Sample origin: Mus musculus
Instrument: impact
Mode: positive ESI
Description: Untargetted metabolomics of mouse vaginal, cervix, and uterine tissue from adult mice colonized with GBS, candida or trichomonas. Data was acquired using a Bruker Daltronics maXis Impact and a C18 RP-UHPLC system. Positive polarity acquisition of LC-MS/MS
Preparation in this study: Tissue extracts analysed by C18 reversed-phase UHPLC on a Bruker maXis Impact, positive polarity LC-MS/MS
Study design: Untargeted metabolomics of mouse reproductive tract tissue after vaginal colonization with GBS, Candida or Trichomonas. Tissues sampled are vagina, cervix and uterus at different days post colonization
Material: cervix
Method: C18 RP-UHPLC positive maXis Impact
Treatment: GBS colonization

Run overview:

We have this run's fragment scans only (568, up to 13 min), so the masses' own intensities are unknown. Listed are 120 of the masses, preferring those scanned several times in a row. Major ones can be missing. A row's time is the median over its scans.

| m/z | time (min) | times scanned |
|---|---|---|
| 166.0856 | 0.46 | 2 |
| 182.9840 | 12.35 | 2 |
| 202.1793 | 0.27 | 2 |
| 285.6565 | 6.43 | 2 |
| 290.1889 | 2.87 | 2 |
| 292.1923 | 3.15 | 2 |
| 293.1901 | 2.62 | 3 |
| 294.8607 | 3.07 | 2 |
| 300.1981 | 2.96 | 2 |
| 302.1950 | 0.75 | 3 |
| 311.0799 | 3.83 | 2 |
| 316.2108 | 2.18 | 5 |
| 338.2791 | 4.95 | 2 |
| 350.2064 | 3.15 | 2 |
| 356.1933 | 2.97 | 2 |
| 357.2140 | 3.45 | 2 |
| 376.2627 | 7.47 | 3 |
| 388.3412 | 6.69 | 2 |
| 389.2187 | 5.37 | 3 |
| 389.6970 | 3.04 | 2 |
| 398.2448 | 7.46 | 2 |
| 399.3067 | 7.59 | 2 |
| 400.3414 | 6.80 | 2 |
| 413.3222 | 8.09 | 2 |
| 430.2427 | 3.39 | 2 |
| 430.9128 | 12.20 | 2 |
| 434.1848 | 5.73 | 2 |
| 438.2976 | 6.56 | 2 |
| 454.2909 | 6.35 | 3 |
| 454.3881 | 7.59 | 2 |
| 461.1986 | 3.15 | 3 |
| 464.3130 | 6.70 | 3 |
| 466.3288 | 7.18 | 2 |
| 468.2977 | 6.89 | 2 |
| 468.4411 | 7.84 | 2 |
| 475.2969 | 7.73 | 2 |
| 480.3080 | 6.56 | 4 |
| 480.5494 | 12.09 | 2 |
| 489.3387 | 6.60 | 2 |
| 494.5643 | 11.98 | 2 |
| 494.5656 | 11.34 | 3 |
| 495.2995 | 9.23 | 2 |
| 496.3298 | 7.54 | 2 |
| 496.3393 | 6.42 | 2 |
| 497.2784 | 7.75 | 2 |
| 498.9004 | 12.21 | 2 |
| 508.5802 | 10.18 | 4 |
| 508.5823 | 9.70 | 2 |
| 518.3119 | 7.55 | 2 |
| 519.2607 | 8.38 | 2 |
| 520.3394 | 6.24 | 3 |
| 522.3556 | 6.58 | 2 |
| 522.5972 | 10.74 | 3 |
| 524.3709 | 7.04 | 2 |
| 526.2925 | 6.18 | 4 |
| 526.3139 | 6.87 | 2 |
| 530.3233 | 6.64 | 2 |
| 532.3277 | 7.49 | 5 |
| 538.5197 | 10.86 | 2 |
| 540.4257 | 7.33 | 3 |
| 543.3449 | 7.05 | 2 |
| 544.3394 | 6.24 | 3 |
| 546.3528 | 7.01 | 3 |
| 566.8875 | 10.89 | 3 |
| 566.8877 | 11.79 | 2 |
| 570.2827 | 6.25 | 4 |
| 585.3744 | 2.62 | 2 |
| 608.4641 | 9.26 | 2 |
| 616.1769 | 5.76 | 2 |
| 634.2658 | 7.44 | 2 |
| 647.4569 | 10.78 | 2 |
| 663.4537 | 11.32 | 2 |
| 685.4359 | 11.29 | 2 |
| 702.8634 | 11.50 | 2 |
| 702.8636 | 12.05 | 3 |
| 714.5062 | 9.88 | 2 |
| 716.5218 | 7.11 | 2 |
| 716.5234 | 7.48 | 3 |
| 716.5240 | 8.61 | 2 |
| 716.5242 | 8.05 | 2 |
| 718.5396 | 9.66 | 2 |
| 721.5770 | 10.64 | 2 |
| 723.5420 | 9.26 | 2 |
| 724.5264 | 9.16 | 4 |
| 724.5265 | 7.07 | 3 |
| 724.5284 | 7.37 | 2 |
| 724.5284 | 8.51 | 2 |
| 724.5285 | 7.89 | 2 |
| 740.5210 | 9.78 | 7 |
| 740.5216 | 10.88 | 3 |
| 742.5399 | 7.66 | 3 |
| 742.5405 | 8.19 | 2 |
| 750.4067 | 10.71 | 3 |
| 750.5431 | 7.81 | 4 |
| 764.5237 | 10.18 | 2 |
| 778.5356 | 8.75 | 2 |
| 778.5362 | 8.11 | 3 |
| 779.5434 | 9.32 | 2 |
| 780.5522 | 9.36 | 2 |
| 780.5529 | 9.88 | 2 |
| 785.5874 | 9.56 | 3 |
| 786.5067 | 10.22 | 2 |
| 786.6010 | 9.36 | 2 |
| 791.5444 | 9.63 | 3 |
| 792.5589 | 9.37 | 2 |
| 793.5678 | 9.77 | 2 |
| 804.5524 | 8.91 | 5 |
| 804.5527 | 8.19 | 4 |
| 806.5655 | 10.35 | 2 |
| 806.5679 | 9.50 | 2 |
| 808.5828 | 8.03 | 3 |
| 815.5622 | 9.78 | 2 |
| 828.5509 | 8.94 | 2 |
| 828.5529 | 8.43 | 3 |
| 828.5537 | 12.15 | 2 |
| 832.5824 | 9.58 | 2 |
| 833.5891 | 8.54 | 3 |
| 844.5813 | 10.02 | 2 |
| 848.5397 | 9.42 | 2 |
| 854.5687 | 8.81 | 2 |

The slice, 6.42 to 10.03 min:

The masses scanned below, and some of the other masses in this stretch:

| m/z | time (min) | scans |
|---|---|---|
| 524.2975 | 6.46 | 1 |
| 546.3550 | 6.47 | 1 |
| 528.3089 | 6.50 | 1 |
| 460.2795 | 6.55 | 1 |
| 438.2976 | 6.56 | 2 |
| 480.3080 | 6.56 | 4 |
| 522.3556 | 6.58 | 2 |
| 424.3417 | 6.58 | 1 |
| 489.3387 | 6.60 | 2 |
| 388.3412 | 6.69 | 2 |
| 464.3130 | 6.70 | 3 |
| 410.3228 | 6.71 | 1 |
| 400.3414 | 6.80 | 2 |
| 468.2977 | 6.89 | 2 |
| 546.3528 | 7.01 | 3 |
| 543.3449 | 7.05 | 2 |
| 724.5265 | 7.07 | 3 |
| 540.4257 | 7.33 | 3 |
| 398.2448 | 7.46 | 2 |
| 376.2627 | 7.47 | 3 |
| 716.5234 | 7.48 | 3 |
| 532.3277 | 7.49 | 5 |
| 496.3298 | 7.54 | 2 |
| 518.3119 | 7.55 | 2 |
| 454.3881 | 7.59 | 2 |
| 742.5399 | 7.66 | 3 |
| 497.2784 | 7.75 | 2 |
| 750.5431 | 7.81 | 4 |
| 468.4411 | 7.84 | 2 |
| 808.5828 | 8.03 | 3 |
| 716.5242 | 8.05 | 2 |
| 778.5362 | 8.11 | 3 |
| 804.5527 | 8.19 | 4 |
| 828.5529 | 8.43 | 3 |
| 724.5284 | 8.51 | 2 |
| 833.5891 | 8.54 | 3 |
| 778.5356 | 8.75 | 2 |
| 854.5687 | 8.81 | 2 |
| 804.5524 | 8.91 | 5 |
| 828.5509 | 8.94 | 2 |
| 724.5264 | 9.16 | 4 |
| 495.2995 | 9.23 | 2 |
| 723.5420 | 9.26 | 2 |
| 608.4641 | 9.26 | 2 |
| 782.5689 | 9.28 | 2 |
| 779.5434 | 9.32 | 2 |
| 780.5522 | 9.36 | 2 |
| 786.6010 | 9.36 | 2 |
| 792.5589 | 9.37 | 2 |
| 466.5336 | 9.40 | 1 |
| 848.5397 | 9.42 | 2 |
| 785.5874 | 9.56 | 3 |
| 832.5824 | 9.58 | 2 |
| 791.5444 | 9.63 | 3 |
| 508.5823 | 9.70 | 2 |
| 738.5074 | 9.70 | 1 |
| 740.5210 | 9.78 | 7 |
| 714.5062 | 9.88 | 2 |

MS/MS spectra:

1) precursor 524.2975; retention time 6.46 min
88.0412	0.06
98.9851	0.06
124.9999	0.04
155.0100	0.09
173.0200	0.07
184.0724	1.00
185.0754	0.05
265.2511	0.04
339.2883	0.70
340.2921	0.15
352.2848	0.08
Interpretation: A weak lead: LPS 18:1, C24H46NO9P, [M+H]+.
Peak assignments: 98.9851 H4O4P+; 124.9999 C2H6O4P+; 155.0100 C3H8O5P+; 173.0200 C3H10O6P+; 265.2511 C18H33O+; 339.2883 C21H39O3+ (loss of C3H8NO6P); 352.2848 C21H38NO3+ (loss of C3H9O6P)

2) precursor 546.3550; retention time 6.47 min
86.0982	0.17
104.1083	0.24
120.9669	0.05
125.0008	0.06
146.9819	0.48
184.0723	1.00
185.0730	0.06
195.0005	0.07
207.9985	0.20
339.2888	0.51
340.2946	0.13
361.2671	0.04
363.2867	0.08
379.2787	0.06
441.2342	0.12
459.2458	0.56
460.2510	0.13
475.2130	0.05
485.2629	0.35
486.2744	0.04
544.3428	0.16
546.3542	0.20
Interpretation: Likely formula C28H52NO7P ([M+H]+, ion C28H53NO7P+).

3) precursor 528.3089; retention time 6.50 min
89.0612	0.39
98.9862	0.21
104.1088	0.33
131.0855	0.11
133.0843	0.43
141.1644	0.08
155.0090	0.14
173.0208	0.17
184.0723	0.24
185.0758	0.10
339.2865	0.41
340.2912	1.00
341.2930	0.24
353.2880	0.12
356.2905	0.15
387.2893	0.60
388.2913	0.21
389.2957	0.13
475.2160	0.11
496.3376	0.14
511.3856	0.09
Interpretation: Best ion formula, uncertain: C27H47NO7P+. Likely class: Glycerophospholipids.
Peak assignments: 131.0855 C10H11+; 141.1644 C10H21+; 173.0208 C3H10O6P+; 339.2865 C21H39O3+ (loss of C6H8NO4P); 387.2893 C25H39O3+ (loss of C2H8NO4P)

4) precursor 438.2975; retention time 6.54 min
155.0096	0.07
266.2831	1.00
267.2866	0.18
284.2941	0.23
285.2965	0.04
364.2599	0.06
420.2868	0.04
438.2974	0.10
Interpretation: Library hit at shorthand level: LPE O-16:1 | C21H44NO6P | [M+H]+. The chain is known only by its carbons and double bonds. Compound class: ether lysophosphatidylethanolamine.
Peak assignments: 155.0096 C3H8O5P+; 266.2831 C18H36N+ (loss of C3H9O6P); 284.2941 C18H38NO+ (loss of C3H7O5P); 364.2599 C18H39NO4P+ (loss of C3H6O2); 420.2868 C21H43NO5P+ (loss of H2O); 438.2974 C21H45NO6P+ precursor

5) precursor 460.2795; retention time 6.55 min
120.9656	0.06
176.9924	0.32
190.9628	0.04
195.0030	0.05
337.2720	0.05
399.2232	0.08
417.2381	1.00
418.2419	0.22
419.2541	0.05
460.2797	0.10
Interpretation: Comes out with scan 4, and together they fit one molecule, C21H44NO6P, as [M+H]+ there and [M+Na]+ here. A weak lead: LPE O-16:1, C21H44NO6P, [M+Na]+.
Peak assignments: 176.9924 C3H7NaO5P+; 195.0030 C3H9NaO6P+; 337.2720 C19H38NaO3+ (loss of C2H6NO3P); 417.2381 C19H39NaO6P+ (loss of C2H5N); 460.2797 C21H44NNaO6P+ precursor

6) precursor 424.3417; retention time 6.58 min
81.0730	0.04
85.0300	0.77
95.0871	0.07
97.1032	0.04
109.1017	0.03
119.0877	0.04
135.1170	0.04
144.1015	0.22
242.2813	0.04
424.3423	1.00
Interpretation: Ion formula C25H46NO4+; adduct and structure open. This scan alone may not settle the call.

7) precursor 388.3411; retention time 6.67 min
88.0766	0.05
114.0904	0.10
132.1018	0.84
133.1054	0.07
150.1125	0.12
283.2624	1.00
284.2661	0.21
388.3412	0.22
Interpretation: Likely 2-[bis(2-hydroxyethyl)amino]ethyl hexadecanoate, CCCCCCCCCCCCCCCC(=O)OCCN(CCO)CCO or a close isomer (C22H45NO4, [M+H]+). Likely class: Fatty Acyls.
Peak assignments: 88.0766 C4H10NO+; 114.0904 C6H12NO+; 132.1018 C6H14NO2+; 150.1125 C6H16NO3+; 283.2624 C18H35O2+ (loss of C4H11NO2); 388.3412 C22H46NO4+ precursor

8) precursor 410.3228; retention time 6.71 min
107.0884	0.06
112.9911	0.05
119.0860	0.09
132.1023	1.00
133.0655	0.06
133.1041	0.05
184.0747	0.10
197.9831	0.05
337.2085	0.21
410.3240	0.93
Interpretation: Appears at about the same time as scan 7, and together they fit one molecule, C22H45NO4, as [M+H]+ there and [M+Na]+ here. So this ion is probably C22H45NNaO4+.
Peak assignments: 119.0860 C9H11+; 132.1023 C6H14NO2+; 133.0655 C9H9O+; 410.3240 C22H45NNaO4+ precursor
Candidates for C22H45NO4 [M+Na]+, with the chance of each: 2-[bis(2-hydroxyethyl)amino]ethyl hexadecanoate, CCCCCCCCCCCCCCCC(=O)OCCN(CCO)CCO: 0.46; not listed: 0.54

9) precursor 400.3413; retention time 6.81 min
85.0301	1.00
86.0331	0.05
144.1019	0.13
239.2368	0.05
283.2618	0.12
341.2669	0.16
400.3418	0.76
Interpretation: Ion formula C23H46NO4+; adduct and structure open. This scan alone may not settle the call.

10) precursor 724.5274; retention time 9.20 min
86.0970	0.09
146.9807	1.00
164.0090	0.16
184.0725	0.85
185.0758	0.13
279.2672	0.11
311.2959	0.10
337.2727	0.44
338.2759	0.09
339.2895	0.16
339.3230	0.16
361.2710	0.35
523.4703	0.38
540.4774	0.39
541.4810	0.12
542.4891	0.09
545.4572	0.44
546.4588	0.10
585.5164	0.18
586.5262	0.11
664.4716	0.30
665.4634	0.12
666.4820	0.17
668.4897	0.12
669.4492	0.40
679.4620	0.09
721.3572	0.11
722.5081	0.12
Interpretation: Best ion formula, uncertain: C39H76NNaO7P+.
Peak assignments: 86.0970 C5H12N+; 146.9807 C2H5NaO4P+; 164.0090 C2H8NNaO4P+; 311.2959 C20H39O2+; 339.3230 C22H43O2+; 664.4716 C36H68NNaO6P+ (loss of C3H8O); 679.4620 C37H69NaO7P+ (loss of C2H7N)

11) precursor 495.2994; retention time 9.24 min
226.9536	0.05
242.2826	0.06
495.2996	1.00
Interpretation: Ion formula C29H45NaO3P+; adduct and structure open. This ion alone may not settle the call.

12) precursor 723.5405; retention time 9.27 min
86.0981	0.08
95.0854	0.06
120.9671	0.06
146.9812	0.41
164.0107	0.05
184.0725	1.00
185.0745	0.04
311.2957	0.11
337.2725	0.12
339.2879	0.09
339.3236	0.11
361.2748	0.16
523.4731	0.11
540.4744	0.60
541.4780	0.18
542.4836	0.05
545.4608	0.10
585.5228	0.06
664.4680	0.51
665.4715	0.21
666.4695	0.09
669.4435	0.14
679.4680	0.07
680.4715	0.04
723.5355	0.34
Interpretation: Ion formula C39H77N2NaO6P+; adduct and structure open. Likely class: Sphingolipids.
Peak assignments: 95.0854 C7H11+; 311.2957 C20H39O2+; 339.3236 C22H43O2+; 664.4680 C36H68NNaO6P+ (loss of C3H9N); 723.5355 C39H77N2NaO6P+ precursor

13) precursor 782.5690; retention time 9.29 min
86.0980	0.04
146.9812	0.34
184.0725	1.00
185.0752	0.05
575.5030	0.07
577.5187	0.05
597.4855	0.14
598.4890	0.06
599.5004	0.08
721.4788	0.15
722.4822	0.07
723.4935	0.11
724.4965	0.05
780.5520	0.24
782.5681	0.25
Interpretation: Best ion formula, uncertain: C42H82NNaO8P+. Likely class: Glycerophospholipids.
Peak assignments: 146.9812 C2H5NaO4P+; 723.4935 C39H73NaO8P+ (loss of C3H9N); 782.5681 C42H82NNaO8P+ precursor

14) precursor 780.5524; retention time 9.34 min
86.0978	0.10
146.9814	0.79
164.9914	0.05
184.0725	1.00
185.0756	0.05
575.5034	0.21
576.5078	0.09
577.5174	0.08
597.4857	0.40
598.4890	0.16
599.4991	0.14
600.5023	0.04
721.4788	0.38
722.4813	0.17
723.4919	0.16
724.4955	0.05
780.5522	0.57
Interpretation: Best ion formula, uncertain: C42H80NNaO8P+. Likely class: Glycerophospholipids.
Peak assignments: 146.9814 C2H5NaO4P+; 164.9914 C2H7NaO5P+; 721.4788 C39H71NaO8P+ (loss of C3H9N); 723.4919 C39H73NaO8P+ (loss of C3H7N); 780.5522 C42H80NNaO8P+ precursor

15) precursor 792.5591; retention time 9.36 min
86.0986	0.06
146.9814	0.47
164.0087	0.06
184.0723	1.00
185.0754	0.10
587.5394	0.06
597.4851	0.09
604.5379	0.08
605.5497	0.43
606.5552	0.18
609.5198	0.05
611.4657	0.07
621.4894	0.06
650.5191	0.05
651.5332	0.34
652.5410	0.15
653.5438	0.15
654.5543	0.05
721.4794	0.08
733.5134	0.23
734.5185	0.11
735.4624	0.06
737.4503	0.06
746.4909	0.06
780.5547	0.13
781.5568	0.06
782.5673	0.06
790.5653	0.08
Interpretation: Best ion formula, uncertain: C45H79NO8P+. This scan alone may not settle the call.
Peak assignments: 587.5394 C39H71O3+; 605.5497 C39H73O4+ (loss of C6H6NO4P); 652.5410 C39H75NO4P+ (loss of C6H4O4); 721.4794 C41H70O8P+ (loss of C4H9N); 733.5134 C43H74O7P+ (loss of C2H5NO)

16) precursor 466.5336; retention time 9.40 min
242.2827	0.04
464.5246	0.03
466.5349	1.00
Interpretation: Ion formula C32H68N+; adduct and structure open. Likely class: Organonitrogen compounds.
Peak assignments: 242.2827 C16H36N+; 466.5349 C32H68N+ precursor

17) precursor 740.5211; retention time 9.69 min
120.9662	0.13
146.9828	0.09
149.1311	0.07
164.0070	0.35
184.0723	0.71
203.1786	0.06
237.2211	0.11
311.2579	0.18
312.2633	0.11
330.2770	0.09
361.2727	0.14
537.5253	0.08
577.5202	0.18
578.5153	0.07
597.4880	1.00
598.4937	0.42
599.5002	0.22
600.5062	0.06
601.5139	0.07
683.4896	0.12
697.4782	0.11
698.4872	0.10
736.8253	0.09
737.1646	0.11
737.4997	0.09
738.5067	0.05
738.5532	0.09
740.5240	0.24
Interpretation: Ion formula C39H76NNaO8P+; adduct and structure open. This ion alone may not settle the call.
Peak assignments: 164.0070 C2H8NNaO4P+; 237.2211 C16H29O+; 537.5253 C35H69O3+; 599.5002 C37H68NaO4+ (loss of C2H8NO4P); 601.5139 C37H70NaO4+ (loss of C2H6NO4P); 697.4782 C37H71NaO8P+ (loss of C2H5N); 740.5240 C39H76NNaO8P+ precursor

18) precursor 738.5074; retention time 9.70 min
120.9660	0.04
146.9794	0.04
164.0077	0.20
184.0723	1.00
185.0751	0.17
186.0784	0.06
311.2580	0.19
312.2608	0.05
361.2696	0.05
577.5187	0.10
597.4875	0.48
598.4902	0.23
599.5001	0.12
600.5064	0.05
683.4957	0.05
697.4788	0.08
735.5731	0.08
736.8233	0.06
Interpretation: Ion formula C41H73NO8P+; adduct and structure open. Likely class: Glycerophospholipids.
Peak assignments: 311.2580 C19H35O3+; 577.5187 C37H69O4+ (loss of C4H4NO4P); 597.4875 C39H65O4+ (loss of C2H8NO4P); 599.5001 C39H67O4+ (loss of C2H6NO4P); 683.4957 C39H72O7P+ (loss of C2HNO); 697.4788 C39H70O8P+ (loss of C2H3N)

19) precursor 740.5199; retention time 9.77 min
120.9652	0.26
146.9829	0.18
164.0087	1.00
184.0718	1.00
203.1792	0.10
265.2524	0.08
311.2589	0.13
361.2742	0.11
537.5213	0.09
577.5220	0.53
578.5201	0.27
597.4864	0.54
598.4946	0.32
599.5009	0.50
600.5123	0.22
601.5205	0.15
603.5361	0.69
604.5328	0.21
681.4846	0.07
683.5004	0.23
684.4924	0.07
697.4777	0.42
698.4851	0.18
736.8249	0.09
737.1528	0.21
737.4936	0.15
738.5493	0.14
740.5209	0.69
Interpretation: Best ion formula, uncertain: C39H76NNaO8P+.
Peak assignments: 164.0087 C2H8NNaO4P+; 203.1792 C15H23+; 265.2524 C18H33O+; 311.2589 C19H35O3+; 361.2742 C23H37O3+; 537.5213 C35H69O3+; 577.5220 C37H69O4+ (loss of C2H7NNaO4P); 599.5009 C37H68NaO4+ (loss of C2H8NO4P); 604.5328 C38H70NO4+; 697.4777 C37H71NaO8P+ (loss of C2H5N); 740.5209 C39H76NNaO8P+ precursor

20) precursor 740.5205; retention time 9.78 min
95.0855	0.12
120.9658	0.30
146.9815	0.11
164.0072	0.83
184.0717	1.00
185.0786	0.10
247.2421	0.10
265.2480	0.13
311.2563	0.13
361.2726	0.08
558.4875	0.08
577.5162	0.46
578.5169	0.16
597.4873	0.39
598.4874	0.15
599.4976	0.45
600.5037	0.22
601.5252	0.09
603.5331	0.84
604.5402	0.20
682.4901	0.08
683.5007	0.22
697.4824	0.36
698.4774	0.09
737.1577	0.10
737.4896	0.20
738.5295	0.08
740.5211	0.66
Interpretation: Best ion formula, uncertain: C39H76NNaO8P+. Likely class: Glycerophospholipids.
Peak assignments: 95.0855 C7H11+; 146.9815 C2H5NaO4P+; 164.0072 C2H8NNaO4P+; 185.0786 C7H14NaO4+; 247.2421 C18H31+; 265.2480 C16H34NaO+; 598.4874 C38H64NO4+; 599.4976 C37H68NaO4+ (loss of C2H8NO4P); 603.5331 C37H72NaO4+ (loss of C2H4NO4P); 604.5402 C35H75NO4P+ (loss of C4HNaO4); 697.4824 C37H71NaO8P+ (loss of C2H5N); 698.4774 C36H70NNaO8P+ (loss of C3H6); 740.5211 C39H76NNaO8P+ precursor

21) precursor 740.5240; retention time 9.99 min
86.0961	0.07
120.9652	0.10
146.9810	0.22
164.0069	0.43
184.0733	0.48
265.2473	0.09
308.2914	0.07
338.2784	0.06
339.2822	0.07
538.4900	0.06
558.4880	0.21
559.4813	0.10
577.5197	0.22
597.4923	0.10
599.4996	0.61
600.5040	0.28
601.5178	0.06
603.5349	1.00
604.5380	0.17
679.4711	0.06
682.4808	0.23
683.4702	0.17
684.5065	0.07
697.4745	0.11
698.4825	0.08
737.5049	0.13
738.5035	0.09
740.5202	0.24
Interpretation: Ion formula C41H75NO8P+; adduct and structure open. Likely class: Glycerophospholipids. This scan alone may not settle the call.
Peak assignments: 86.0961 C5H12N+; 558.4880 C36H64NO3+ (loss of C5H11O5P); 577.5197 C37H69O4+ (loss of C4H6NO4P); 597.4923 C39H65O4+; 599.4996 C39H67O4+ (loss of C2H8NO4P); 601.5178 C39H69O4+ (loss of C2H6NO4P); 603.5349 C39H71O4+ (loss of C2H4NO4P); 679.4711 C39H68O7P+ (loss of C2H7NO); 682.4808 C38H69NO7P+ (loss of C3H6O); 697.4745 C39H70O8P+ (loss of C2H5N); 740.5202 C41H75NO8P+ precursor

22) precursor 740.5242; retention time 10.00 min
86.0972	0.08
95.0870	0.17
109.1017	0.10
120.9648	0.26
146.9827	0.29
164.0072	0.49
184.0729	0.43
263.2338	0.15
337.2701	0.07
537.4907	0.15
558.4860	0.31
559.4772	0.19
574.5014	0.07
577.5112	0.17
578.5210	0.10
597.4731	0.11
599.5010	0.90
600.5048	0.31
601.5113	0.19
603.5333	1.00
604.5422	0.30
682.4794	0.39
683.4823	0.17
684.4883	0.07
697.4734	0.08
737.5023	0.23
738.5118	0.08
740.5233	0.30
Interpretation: Best ion formula, uncertain: C41H75NO8P+. Likely class: Glycerophospholipids. This scan alone may not settle the call.
Peak assignments: 86.0972 C5H12N+; 109.1017 C8H13+; 558.4860 C36H64NO3+ (loss of C5H11O5P); 599.5010 C39H67O4+ (loss of C2H8NO4P); 603.5333 C39H71O4+ (loss of C2H4NO4P); 682.4794 C38H69NO7P+ (loss of C3H6O); 740.5233 C41H75NO8P+ precursor

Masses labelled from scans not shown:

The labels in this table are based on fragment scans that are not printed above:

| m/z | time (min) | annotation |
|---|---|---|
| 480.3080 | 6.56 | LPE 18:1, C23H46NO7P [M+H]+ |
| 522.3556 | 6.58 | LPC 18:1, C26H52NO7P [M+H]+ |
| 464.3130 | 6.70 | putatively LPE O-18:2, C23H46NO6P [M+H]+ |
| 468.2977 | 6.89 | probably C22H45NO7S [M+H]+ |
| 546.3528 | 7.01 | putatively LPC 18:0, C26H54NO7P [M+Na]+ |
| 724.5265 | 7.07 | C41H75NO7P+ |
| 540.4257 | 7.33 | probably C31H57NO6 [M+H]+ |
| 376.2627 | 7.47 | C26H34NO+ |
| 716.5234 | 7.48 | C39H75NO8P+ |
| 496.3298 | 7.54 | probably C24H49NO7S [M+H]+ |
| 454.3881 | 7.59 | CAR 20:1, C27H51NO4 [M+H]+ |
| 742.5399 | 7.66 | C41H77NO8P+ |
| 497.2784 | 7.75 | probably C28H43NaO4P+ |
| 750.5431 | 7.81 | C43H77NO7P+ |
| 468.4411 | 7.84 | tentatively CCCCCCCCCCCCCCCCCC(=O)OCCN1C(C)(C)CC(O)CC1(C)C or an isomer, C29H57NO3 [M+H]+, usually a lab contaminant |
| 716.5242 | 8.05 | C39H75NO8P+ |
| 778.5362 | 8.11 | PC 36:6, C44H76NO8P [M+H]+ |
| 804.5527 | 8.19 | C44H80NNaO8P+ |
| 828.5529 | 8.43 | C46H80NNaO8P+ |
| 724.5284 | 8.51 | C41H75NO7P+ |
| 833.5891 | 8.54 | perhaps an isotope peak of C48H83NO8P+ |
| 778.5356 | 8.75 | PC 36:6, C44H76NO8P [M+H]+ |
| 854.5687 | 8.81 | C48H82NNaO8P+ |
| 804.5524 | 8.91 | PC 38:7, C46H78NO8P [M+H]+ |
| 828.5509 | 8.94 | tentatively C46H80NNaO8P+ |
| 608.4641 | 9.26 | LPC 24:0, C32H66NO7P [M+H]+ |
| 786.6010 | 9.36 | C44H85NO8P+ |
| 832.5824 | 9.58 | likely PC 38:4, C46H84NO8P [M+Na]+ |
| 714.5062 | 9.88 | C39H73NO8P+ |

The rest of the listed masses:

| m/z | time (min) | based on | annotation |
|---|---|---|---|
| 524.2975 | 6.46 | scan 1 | tentatively LPS 18:1, C24H46NO9P [M+H]+ |
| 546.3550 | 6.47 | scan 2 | probably C28H52NO7P [M+H]+ |
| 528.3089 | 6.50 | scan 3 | tentatively C27H47NO7P+ |
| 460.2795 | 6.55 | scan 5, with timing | probably [M+Na]+ of the molecule that gives 438.2976 (putatively LPE O-16:1) |
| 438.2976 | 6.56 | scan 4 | putatively LPE O-16:1, C21H44NO6P [M+H]+ |
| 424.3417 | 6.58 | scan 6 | probably C25H46NO4+ |
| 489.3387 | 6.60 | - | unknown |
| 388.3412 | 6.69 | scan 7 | likely 2-[bis(2-hydroxyethyl)amino]ethyl hexadecanoate or an isomer, C22H45NO4 [M+H]+, usually a lab contaminant |
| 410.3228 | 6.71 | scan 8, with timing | probably [M+Na]+ of the molecule that gives 388.3412 (C22H45NO4), usually a lab contaminant |
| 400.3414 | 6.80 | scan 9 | probably C23H46NO4+ |
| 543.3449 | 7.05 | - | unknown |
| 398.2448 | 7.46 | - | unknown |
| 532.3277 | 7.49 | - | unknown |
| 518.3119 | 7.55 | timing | probably [M+Na]+ of the molecule that gives 496.3298 (C24H49NO7S) |
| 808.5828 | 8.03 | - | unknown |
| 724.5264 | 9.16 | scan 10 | tentatively C39H76NNaO7P+ |
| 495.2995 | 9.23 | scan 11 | probably C29H45NaO3P+ |
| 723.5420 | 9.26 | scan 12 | C39H77N2NaO6P+ |
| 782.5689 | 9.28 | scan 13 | tentatively C42H82NNaO8P+ |
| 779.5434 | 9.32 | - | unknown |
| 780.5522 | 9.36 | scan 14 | tentatively C42H80NNaO8P+ |
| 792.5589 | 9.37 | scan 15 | tentatively C45H79NO8P+ |
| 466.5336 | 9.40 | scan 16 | C32H68N+ |
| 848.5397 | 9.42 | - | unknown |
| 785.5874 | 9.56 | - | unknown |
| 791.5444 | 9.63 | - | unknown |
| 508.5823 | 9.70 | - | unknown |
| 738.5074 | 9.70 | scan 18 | C41H73NO8P+ |
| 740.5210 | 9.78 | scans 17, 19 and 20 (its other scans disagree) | probably C39H76NNaO8P+ |

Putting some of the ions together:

- At 6.56 min, 2 masses probably come from one molecule, putatively LPE O-16:1 (C21H44NO6P): 438.2976 [M+H]+ and 460.2795 [M+Na]+.
- At 6.69 min, 2 masses probably come from one molecule, likely 2-[bis(2-hydroxyethyl)amino]ethyl hexadecanoate or an isomer (C22H45NO4), usually a lab contaminant: 388.3412 [M+H]+ and 410.3228 [M+Na]+.
- At 7.54 min, 2 masses probably come from one molecule, C24H49NO7S: 496.3298 [M+H]+ and 518.3119 [M+Na]+.